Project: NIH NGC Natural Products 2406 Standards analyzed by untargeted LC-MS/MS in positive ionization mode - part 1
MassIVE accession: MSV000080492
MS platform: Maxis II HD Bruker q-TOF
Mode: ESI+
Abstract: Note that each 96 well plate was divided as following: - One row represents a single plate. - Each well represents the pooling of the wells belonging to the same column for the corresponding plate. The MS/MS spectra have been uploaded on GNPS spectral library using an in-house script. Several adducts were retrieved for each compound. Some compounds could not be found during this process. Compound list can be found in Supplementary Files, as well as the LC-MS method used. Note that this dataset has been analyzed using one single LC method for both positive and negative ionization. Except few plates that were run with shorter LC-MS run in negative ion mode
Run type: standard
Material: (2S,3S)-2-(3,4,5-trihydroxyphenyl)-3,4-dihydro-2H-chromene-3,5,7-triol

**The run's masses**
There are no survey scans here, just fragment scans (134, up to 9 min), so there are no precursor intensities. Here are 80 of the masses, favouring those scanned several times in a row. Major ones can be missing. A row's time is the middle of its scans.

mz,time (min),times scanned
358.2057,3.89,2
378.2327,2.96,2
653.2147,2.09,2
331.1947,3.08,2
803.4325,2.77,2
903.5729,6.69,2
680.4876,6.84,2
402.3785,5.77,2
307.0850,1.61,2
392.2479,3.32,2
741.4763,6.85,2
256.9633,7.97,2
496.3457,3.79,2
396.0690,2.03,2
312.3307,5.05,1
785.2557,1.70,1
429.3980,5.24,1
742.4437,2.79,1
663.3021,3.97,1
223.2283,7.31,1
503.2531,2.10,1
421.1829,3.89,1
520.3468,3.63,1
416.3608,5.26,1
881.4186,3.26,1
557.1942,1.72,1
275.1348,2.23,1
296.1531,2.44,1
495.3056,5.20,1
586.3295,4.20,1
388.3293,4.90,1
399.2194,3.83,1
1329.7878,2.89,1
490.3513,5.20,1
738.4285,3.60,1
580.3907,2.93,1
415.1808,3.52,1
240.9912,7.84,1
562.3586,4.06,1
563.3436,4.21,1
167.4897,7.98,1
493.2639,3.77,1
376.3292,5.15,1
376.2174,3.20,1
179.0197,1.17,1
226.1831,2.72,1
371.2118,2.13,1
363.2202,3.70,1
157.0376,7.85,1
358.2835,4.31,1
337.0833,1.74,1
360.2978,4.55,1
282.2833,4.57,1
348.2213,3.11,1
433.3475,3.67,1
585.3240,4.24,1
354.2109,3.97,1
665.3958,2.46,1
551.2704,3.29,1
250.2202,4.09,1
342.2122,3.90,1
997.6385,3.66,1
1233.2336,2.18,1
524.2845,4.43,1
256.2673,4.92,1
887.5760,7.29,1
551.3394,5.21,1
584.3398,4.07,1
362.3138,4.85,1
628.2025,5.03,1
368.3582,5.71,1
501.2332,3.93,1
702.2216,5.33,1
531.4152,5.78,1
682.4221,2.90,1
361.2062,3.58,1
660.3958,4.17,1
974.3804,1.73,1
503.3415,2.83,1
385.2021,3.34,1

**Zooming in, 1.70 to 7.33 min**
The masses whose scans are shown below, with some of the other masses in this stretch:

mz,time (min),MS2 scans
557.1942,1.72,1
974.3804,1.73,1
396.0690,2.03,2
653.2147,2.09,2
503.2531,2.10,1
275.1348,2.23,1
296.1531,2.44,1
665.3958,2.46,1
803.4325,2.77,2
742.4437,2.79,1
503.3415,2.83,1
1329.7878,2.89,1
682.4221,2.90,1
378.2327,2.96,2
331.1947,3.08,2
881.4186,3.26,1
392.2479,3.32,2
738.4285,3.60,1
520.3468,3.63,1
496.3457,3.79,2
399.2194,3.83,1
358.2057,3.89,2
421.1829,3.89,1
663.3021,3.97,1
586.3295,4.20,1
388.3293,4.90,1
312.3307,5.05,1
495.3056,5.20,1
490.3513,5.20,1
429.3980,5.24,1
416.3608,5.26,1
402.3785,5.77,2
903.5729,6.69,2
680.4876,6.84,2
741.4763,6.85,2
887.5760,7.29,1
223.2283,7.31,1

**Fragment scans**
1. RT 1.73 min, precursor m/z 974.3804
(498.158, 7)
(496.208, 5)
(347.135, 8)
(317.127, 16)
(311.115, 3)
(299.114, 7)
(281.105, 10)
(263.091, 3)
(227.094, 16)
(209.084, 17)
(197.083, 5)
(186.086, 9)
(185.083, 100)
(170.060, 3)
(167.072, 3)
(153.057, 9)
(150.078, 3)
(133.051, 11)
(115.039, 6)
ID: Tentative composition C40H64NO26+.
Assigned peaks: m/z 115.039 C5H7O3+; m/z 133.051 C5H9O4+; m/z 185.083 C9H13O4+; m/z 299.114 C14H19O7+; m/z 347.135 C15H23O9+

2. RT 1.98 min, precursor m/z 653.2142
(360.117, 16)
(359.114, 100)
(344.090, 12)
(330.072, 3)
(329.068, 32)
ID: Likely formula C30H36O16 ([M+H]+, ion C30H37O16+). Class: Isoflavonoids.
Assigned peaks: m/z 359.114 C19H19O7+
Ranked candidates for C30H36O16 [M+H]+: COc1cc(OC)c(-c2coc3cc(OC4OC(CO)C(O)C(O)C4OC4OCC(O)(CO)C4O)c(OC)cc3c2=O)cc1OC 0.08; dalnigrein beta-apiofuranosyl-(1->6)-glucopyranoside, COc1cc(OC)c(-c2coc3cc(OC4OC(COC5OCC(O)(CO)C5O)C(O)C(O)C4O)c(OC)cc3c2=O)cc1OC 0.06; not listed 0.86

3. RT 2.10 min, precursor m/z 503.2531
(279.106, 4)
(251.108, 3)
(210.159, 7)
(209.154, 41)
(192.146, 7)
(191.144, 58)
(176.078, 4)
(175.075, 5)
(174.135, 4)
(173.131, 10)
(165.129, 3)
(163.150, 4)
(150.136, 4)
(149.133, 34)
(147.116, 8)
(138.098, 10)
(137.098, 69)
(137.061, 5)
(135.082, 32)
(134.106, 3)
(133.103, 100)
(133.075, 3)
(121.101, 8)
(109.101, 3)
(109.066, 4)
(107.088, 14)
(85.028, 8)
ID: Likely formula C24H38O11 ([M+H]+, ion C24H39O11+). Class: Fatty Acyls.
Assigned peaks: m/z 85.028 C4H5O2+; m/z 121.101 C9H13+; m/z 133.103 C10H13+; m/z 135.082 C9H11O+; m/z 137.061 C8H9O2+; m/z 137.098 C9H13O+; m/z 147.116 C11H15+; m/z 149.133 C11H17+; m/z 173.131 C13H17+; m/z 175.075 C11H11O2+; m/z 191.144 C13H19O+; m/z 209.154 C13H21O2+
Ranked candidates for C24H38O11 [M+H]+: Eriojaposide A, CC1=CC(=O)CC(C)(C)C1C=CC(C)OC1OC(COC2OCC(O)C(O)C2O)C(O)C(O)C1O 0.27; CC1=CC(=O)CC(C)(C)C1C=CC(C)OC1OC(COC2OC(CO)C(O)C2O)C(O)C(O)C1O 0.10; 3-Oxo-alpha-ionol 9-[apiosyl-(1->6)-glucoside], CC1=CC(=O)CC(C)(C)C1C=CC(C)OC1OC(COC2OCC(O)(CO)C2O)C(O)C(O)C1O 0.08; not listed 0.55

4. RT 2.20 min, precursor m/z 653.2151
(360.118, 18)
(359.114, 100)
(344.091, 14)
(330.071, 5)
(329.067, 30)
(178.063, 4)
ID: Likely formula C30H36O16 ([M+H]+, ion C30H37O16+). Class: Isoflavonoids.
Assigned peaks: m/z 329.067 C17H13O7+; m/z 359.114 C19H19O7+
Ranked candidates for C30H36O16 [M+H]+: COc1cc(OC)c(-c2coc3cc(OC4OC(CO)C(O)C(O)C4OC4OCC(O)(CO)C4O)c(OC)cc3c2=O)cc1OC 0.08; dalnigrein beta-apiofuranosyl-(1->6)-glucopyranoside, COc1cc(OC)c(-c2coc3cc(OC4OC(COC5OCC(O)(CO)C5O)C(O)C(O)C4O)c(OC)cc3c2=O)cc1OC 0.06; not listed 0.86

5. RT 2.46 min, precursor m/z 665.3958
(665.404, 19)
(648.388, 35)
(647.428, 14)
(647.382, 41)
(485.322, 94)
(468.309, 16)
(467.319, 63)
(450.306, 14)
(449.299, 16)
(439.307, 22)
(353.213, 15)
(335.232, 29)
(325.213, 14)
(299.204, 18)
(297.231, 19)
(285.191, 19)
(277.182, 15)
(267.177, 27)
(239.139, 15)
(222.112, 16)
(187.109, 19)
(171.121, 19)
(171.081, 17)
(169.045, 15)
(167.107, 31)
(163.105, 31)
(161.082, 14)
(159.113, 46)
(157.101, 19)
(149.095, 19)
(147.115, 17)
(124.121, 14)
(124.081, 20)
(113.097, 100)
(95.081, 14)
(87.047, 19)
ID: Tentative composition C36H57O11+.
Assigned peaks: m/z 113.097 C7H13O+; m/z 149.095 C10H13O+; m/z 157.101 C12H13+; m/z 161.082 C7H13O4+; m/z 167.107 C10H15O2+; m/z 171.081 C12H11O+; m/z 277.182 C17H25O3+; m/z 299.204 C20H27O2+; m/z 325.213 C22H29O2+; m/z 353.213 C23H29O3+; m/z 439.307 C25H43O6+; m/z 485.322 C30H45O5+; m/z 647.382 C36H55O10+

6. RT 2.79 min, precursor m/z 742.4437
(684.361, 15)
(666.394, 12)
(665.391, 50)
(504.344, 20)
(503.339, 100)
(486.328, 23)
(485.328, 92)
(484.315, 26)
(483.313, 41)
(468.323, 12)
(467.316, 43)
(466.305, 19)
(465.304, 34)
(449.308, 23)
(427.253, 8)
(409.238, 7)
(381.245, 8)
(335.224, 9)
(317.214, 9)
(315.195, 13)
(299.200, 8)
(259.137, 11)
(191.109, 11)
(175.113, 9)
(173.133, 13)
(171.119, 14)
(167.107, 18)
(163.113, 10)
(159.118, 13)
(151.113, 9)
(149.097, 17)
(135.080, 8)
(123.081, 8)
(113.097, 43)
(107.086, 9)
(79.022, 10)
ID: The ion is C38H64NO13+. Class: Steroids and steroid derivatives.
Assigned peaks: m/z 107.086 C8H11+; m/z 113.097 C7H13O+; m/z 123.081 C8H11O+; m/z 135.080 C9H11O+; m/z 149.097 C10H13O+; m/z 151.113 C10H15O+; m/z 159.118 C12H15+; m/z 163.113 C11H15O+; m/z 167.107 C10H15O2+; m/z 171.119 C13H15+; m/z 173.133 C13H17+; m/z 175.113 C12H15O+; m/z 191.109 C12H15O2+; m/z 299.200 C20H27O2+; m/z 315.195 C20H27O3+; m/z 409.238 C19H37O9+; m/z 427.253 C19H39O10+; m/z 449.308 C23H45O8+; m/z 465.304 C23H45O9+; m/z 466.305 C22H44NO9+; m/z 467.316 C23H47O9+; m/z 483.313 C23H47O10+; m/z 484.315 C22H46NO10+; m/z 503.339 C30H47O6+; m/z 665.391 C36H57O11+; m/z 684.361 C34H54NO13+

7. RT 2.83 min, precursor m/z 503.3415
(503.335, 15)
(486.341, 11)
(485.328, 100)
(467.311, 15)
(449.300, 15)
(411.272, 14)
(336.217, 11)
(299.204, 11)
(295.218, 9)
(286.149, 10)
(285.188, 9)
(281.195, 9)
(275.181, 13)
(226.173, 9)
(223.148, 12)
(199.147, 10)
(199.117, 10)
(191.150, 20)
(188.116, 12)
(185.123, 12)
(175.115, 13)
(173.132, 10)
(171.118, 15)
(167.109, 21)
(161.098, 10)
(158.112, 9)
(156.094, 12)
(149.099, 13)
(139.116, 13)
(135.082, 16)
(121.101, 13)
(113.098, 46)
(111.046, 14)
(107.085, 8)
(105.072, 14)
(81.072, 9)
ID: Tentative composition C30H47O6+.
Assigned peaks: m/z 105.072 C8H9+; m/z 107.085 C8H11+; m/z 121.101 C9H13+; m/z 135.082 C9H11O+; m/z 167.109 C10H15O2+; m/z 171.118 C13H15+; m/z 173.132 C13H17+; m/z 199.147 C15H19+; m/z 223.148 C17H19+; m/z 275.181 C21H23+; m/z 281.195 C13H29O6+; m/z 285.188 C19H25O2+; m/z 299.204 C20H27O2+; m/z 411.272 C23H39O6+; m/z 449.300 C30H41O3+; m/z 467.311 C30H43O4+; m/z 485.328 C30H45O5+; m/z 503.335 C30H47O6+ (precursor)
Ranked candidates for C30H48O7 [M+H-H2O]+: Cucurbitacin IIb, CC(C)(O)CCC(=O)C(C)(O)C1C(O)CC2(C)C3CC=C4C(CC(O)C(O)C4(C)C)C3(C)C(=O)CC12C 0.10; not listed 0.90

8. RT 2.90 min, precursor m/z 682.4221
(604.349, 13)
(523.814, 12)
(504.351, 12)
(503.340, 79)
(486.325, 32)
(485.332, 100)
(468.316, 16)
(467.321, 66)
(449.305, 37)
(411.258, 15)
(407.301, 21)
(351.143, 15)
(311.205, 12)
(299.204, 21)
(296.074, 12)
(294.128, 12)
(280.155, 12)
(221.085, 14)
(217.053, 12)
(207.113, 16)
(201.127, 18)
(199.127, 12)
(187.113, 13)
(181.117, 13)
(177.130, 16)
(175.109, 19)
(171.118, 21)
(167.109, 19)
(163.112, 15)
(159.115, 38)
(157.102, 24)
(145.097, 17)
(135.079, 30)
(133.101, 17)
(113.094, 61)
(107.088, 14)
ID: Tentative composition C36H60NO11+.
Assigned peaks: m/z 133.101 C10H13+; m/z 135.079 C9H11O+; m/z 157.102 C12H13+; m/z 163.112 C11H15O+; m/z 171.118 C13H15+; m/z 187.113 C13H15O+; m/z 201.127 C14H17O+; m/z 280.155 C15H22NO4+; m/z 294.128 C22H16N+; m/z 311.205 C14H31O7+; m/z 351.143 C18H23O7+; m/z 407.301 C21H43O7+; m/z 411.258 C19H39O9+; m/z 467.321 C23H47O9+; m/z 468.316 C22H46NO9+; m/z 485.332 C23H49O10+; m/z 503.340 C30H47O6+; m/z 604.349 C33H50NO9+

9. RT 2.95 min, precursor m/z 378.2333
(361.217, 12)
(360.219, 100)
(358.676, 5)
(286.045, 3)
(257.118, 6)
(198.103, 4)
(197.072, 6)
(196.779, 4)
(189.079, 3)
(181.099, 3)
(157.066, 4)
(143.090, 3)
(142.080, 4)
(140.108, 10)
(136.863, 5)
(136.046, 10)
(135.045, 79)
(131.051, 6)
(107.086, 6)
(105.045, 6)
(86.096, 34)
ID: Likely formula C21H31NO5 ([M+H]+, ion C21H32NO5+). Class: Benzodioxoles.
Assigned peaks: m/z 86.096 C5H12N+; m/z 107.086 C8H11+; m/z 135.045 C8H7O2+; m/z 140.108 C8H14NO+; m/z 360.219 C21H30NO4+
Ranked candidates for C21H31NO5 [M+H]+: O=C(CCCCCCC(O)C(O)c1ccc2c(c1)OCO2)N1CCCCC1 (in silico) 0.19; not listed 0.81

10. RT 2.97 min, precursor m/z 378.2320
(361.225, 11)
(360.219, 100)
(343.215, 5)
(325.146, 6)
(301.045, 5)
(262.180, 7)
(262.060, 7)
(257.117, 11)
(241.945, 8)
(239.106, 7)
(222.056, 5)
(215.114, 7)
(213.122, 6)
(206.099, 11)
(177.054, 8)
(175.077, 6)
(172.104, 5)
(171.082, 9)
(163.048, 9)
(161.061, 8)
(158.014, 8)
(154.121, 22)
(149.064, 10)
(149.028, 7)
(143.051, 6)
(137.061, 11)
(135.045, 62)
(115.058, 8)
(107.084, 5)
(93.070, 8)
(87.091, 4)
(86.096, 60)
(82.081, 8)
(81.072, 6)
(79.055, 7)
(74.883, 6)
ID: Likely formula C21H31NO5 ([M+H]+, ion C21H32NO5+). Class: Benzodioxoles. This scan alone may not settle the call.
Assigned peaks: m/z 79.055 C6H7+; m/z 86.096 C5H12N+; m/z 93.070 C7H9+; m/z 107.084 C8H11+; m/z 135.045 C8H7O2+; m/z 137.061 C8H9O2+; m/z 143.051 C10H7O+; m/z 154.121 C9H16NO+; m/z 161.061 C10H9O2+; m/z 171.082 C12H11O+; m/z 175.077 C11H11O2+; m/z 177.054 C10H9O3+; m/z 262.180 C16H24NO2+; m/z 360.219 C21H30NO4+
Ranked candidates for C21H31NO5 [M+H]+: O=C(CCCCCCC(O)C(O)c1ccc2c(c1)OCO2)N1CCCCC1 (in silico) 0.17; not listed 0.83

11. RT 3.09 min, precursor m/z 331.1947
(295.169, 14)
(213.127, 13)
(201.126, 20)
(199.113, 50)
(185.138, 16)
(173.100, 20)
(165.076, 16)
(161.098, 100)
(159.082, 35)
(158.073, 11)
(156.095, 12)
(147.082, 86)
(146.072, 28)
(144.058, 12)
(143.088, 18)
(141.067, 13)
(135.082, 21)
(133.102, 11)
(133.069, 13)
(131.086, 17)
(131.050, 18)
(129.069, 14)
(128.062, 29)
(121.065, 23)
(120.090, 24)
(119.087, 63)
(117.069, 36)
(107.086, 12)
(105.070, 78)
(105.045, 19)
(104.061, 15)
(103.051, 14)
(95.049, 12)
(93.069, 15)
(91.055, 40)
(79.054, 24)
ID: Tentative composition C20H27O4+.
Assigned peaks: m/z 79.054 C6H7+; m/z 91.055 C7H7+; m/z 93.069 C7H9+; m/z 95.049 C6H7O+; m/z 105.070 C8H9+; m/z 107.086 C8H11+; m/z 117.069 C9H9+; m/z 119.087 C9H11+; m/z 121.065 C8H9O+; m/z 129.069 C10H9+; m/z 131.050 C9H7O+; m/z 131.086 C10H11+; m/z 133.102 C10H13+; m/z 135.082 C9H11O+; m/z 147.082 C10H11O+; m/z 159.082 C11H11O+; m/z 161.098 C11H13O+; m/z 199.113 C14H15O+; m/z 201.126 C14H17O+; m/z 213.127 C15H17O+; m/z 295.169 C20H23O2+

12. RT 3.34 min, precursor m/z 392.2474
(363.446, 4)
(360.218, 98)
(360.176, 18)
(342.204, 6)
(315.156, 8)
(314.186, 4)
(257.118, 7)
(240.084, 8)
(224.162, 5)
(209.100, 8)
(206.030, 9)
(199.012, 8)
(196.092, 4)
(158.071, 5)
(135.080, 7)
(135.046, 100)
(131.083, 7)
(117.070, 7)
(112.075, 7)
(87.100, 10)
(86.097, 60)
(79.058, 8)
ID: Tentative composition C22H34NO5+. This scan alone may not settle the call.
Assigned peaks: m/z 117.070 C9H9+; m/z 135.080 C9H11O+; m/z 224.162 C13H22NO2+; m/z 240.084 C11H14NO5+; m/z 315.156 C19H23O4+; m/z 342.204 C21H28NO3+; m/z 360.218 C21H30NO4+

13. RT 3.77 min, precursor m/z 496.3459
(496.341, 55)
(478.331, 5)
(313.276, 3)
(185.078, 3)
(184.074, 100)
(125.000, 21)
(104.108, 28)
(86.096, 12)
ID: The ion is C24H51NO7P+. Class: Glycerophospholipids.
Assigned peaks: m/z 86.096 C5H12N+; m/z 104.108 C5H14NO+; m/z 125.000 C2H6O4P+; m/z 478.331 C24H49NO6P+; m/z 496.341 C24H51NO7P+ (precursor)

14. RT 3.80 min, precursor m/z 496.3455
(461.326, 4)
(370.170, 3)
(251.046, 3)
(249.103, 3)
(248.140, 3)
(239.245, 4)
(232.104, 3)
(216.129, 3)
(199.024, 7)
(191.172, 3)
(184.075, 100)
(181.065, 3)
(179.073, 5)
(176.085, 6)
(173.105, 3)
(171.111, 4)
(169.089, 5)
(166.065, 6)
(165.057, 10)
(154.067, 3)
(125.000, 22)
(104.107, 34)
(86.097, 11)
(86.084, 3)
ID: The ion is C24H51NO7P+. Class: Glycerophospholipids. This scan alone may not settle the call.
Assigned peaks: m/z 86.097 C5H12N+; m/z 104.107 C5H14NO+; m/z 125.000 C2H6O4P+; m/z 166.065 C12H8N+

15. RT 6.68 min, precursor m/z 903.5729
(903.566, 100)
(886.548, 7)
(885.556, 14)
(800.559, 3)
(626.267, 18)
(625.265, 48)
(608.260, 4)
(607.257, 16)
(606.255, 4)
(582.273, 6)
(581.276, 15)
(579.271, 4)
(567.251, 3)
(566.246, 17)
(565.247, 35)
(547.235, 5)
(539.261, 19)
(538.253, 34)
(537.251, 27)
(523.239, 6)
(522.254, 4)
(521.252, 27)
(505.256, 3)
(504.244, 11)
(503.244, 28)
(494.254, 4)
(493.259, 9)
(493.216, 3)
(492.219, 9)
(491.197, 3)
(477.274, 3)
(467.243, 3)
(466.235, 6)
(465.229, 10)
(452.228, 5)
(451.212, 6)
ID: [M+H]+ of C55H74N4O7; a weak lead is C=Cc1c(C)c2cc3nc(c4c5nc(cc6[nH]c(cc1[nH]2)c(C)c6CC)C(C)=C5C(=O)OC4(O)C(=O)OC)C(CCC(=O)OCC=C(C)CCCC(C)CCCC(C)CCCC(C)C)C3C or something close to it.
Assigned peaks: m/z 537.251 C32H33N4O4+; m/z 547.235 C33H31N4O4+; m/z 565.247 C33H33N4O5+; m/z 579.271 C37H39O6+; m/z 581.276 C34H37N4O5+; m/z 607.257 C35H35N4O6+; m/z 625.265 C35H37N4O7+; m/z 885.556 C55H73N4O6+; m/z 903.566 C55H75N4O7+ (precursor)

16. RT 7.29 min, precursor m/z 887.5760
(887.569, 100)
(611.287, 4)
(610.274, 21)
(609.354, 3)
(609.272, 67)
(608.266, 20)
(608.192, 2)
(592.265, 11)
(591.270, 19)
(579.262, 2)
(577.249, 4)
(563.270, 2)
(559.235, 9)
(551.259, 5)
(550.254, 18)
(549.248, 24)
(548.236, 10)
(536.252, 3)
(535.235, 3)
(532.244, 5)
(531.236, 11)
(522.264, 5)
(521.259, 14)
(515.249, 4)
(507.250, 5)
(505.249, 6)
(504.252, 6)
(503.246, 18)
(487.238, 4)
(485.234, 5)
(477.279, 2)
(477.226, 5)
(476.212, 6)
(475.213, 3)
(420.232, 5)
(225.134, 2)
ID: Tentative composition C55H75N4O6+.
Assigned peaks: m/z 531.236 C33H31N4O3+; m/z 535.235 C32H31N4O4+; m/z 536.252 C33H34N3O4+; m/z 549.248 C33H33N4O4+; m/z 550.254 C35H36NO5+; m/z 559.235 C34H31N4O4+; m/z 577.249 C34H33N4O5+; m/z 591.270 C38H39O6+; m/z 592.265 C37H38NO6+; m/z 609.272 C35H37N4O6+; m/z 611.287 C35H39N4O6+; m/z 887.569 C55H75N4O6+ (precursor)
Ranked candidates for C55H74N4O6 [M+H]+: Bacteriochlorophyll B, CC=C1c2cc3[nH]c4c(c3C)C(=O)C(C(=O)OC)c4c3nc(cc4[nH]c(cc(n2)C1C)c(C(C)=O)c4C)C(C)C3CCC(=O)OCC=C(C)CCCC(C)CCCC(C)CCCC(C)C 0.23; C=Cc1c2[nH]c(c1C)C=C1NC(=C3c4[nH]c(c(C)c4C(=O)C3C(=O)OC)C=c3[nH]c(c(C=O)c3CC)=C2)C(CCC(=O)OCC=C(C)CCCC(C)CCCC(C)CCCC(C)C)C1C 0.04; C=Cc1c(=CO)c2cc3nc(c4c5nc(cc6[nH]c(cc1[nH]2)c(C)c6CC)=C(C)C5=C(O)C4C(=O)OC)C(CCC(=O)OCC=C(C)CCCC(C)CCCC(C)CCCC(C)C)C3C 0.03; not listed 0.70

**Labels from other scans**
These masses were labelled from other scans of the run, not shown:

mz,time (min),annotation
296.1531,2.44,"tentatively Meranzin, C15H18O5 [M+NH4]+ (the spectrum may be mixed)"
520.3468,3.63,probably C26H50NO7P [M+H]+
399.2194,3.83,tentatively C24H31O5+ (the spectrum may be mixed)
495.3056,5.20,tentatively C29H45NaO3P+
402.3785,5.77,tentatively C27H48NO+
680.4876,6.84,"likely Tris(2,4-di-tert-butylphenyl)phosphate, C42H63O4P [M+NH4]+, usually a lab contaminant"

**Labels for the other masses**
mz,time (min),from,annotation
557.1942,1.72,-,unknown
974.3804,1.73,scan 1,tentatively C40H64NO26+
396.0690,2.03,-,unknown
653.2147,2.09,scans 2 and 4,probably C30H36O16 [M+H]+
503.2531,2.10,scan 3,probably C24H38O11 [M+H]+
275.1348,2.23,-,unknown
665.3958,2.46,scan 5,tentatively C36H57O11+
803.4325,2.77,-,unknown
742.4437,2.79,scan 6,C38H64NO13+
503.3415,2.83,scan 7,tentatively C30H47O6+
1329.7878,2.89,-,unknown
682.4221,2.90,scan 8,tentatively C36H60NO11+
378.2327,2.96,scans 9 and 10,probably C21H31NO5 [M+H]+
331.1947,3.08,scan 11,tentatively C20H27O4+
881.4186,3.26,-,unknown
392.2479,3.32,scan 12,tentatively C22H34NO5+
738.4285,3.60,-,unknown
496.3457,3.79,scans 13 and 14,C24H51NO7P+
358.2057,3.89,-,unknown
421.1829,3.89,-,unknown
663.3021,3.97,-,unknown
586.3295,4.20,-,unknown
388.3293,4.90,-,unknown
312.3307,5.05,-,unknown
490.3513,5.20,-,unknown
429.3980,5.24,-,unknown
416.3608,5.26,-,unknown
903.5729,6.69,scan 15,"tentatively C=Cc1c(C)c2cc3nc(c4c5nc(cc6[nH]c(cc1[nH]2)c(C)c6CC)C(C)=C5C(=O)OC4(O)C(=O)OC)C(CCC(=O)OCC=C(C)CCCC(C)CCCC(C)CCCC(C)C)C3C or an isomer, C55H74N4O7 [M+H]+"
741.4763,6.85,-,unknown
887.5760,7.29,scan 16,tentatively C55H75N4O6+
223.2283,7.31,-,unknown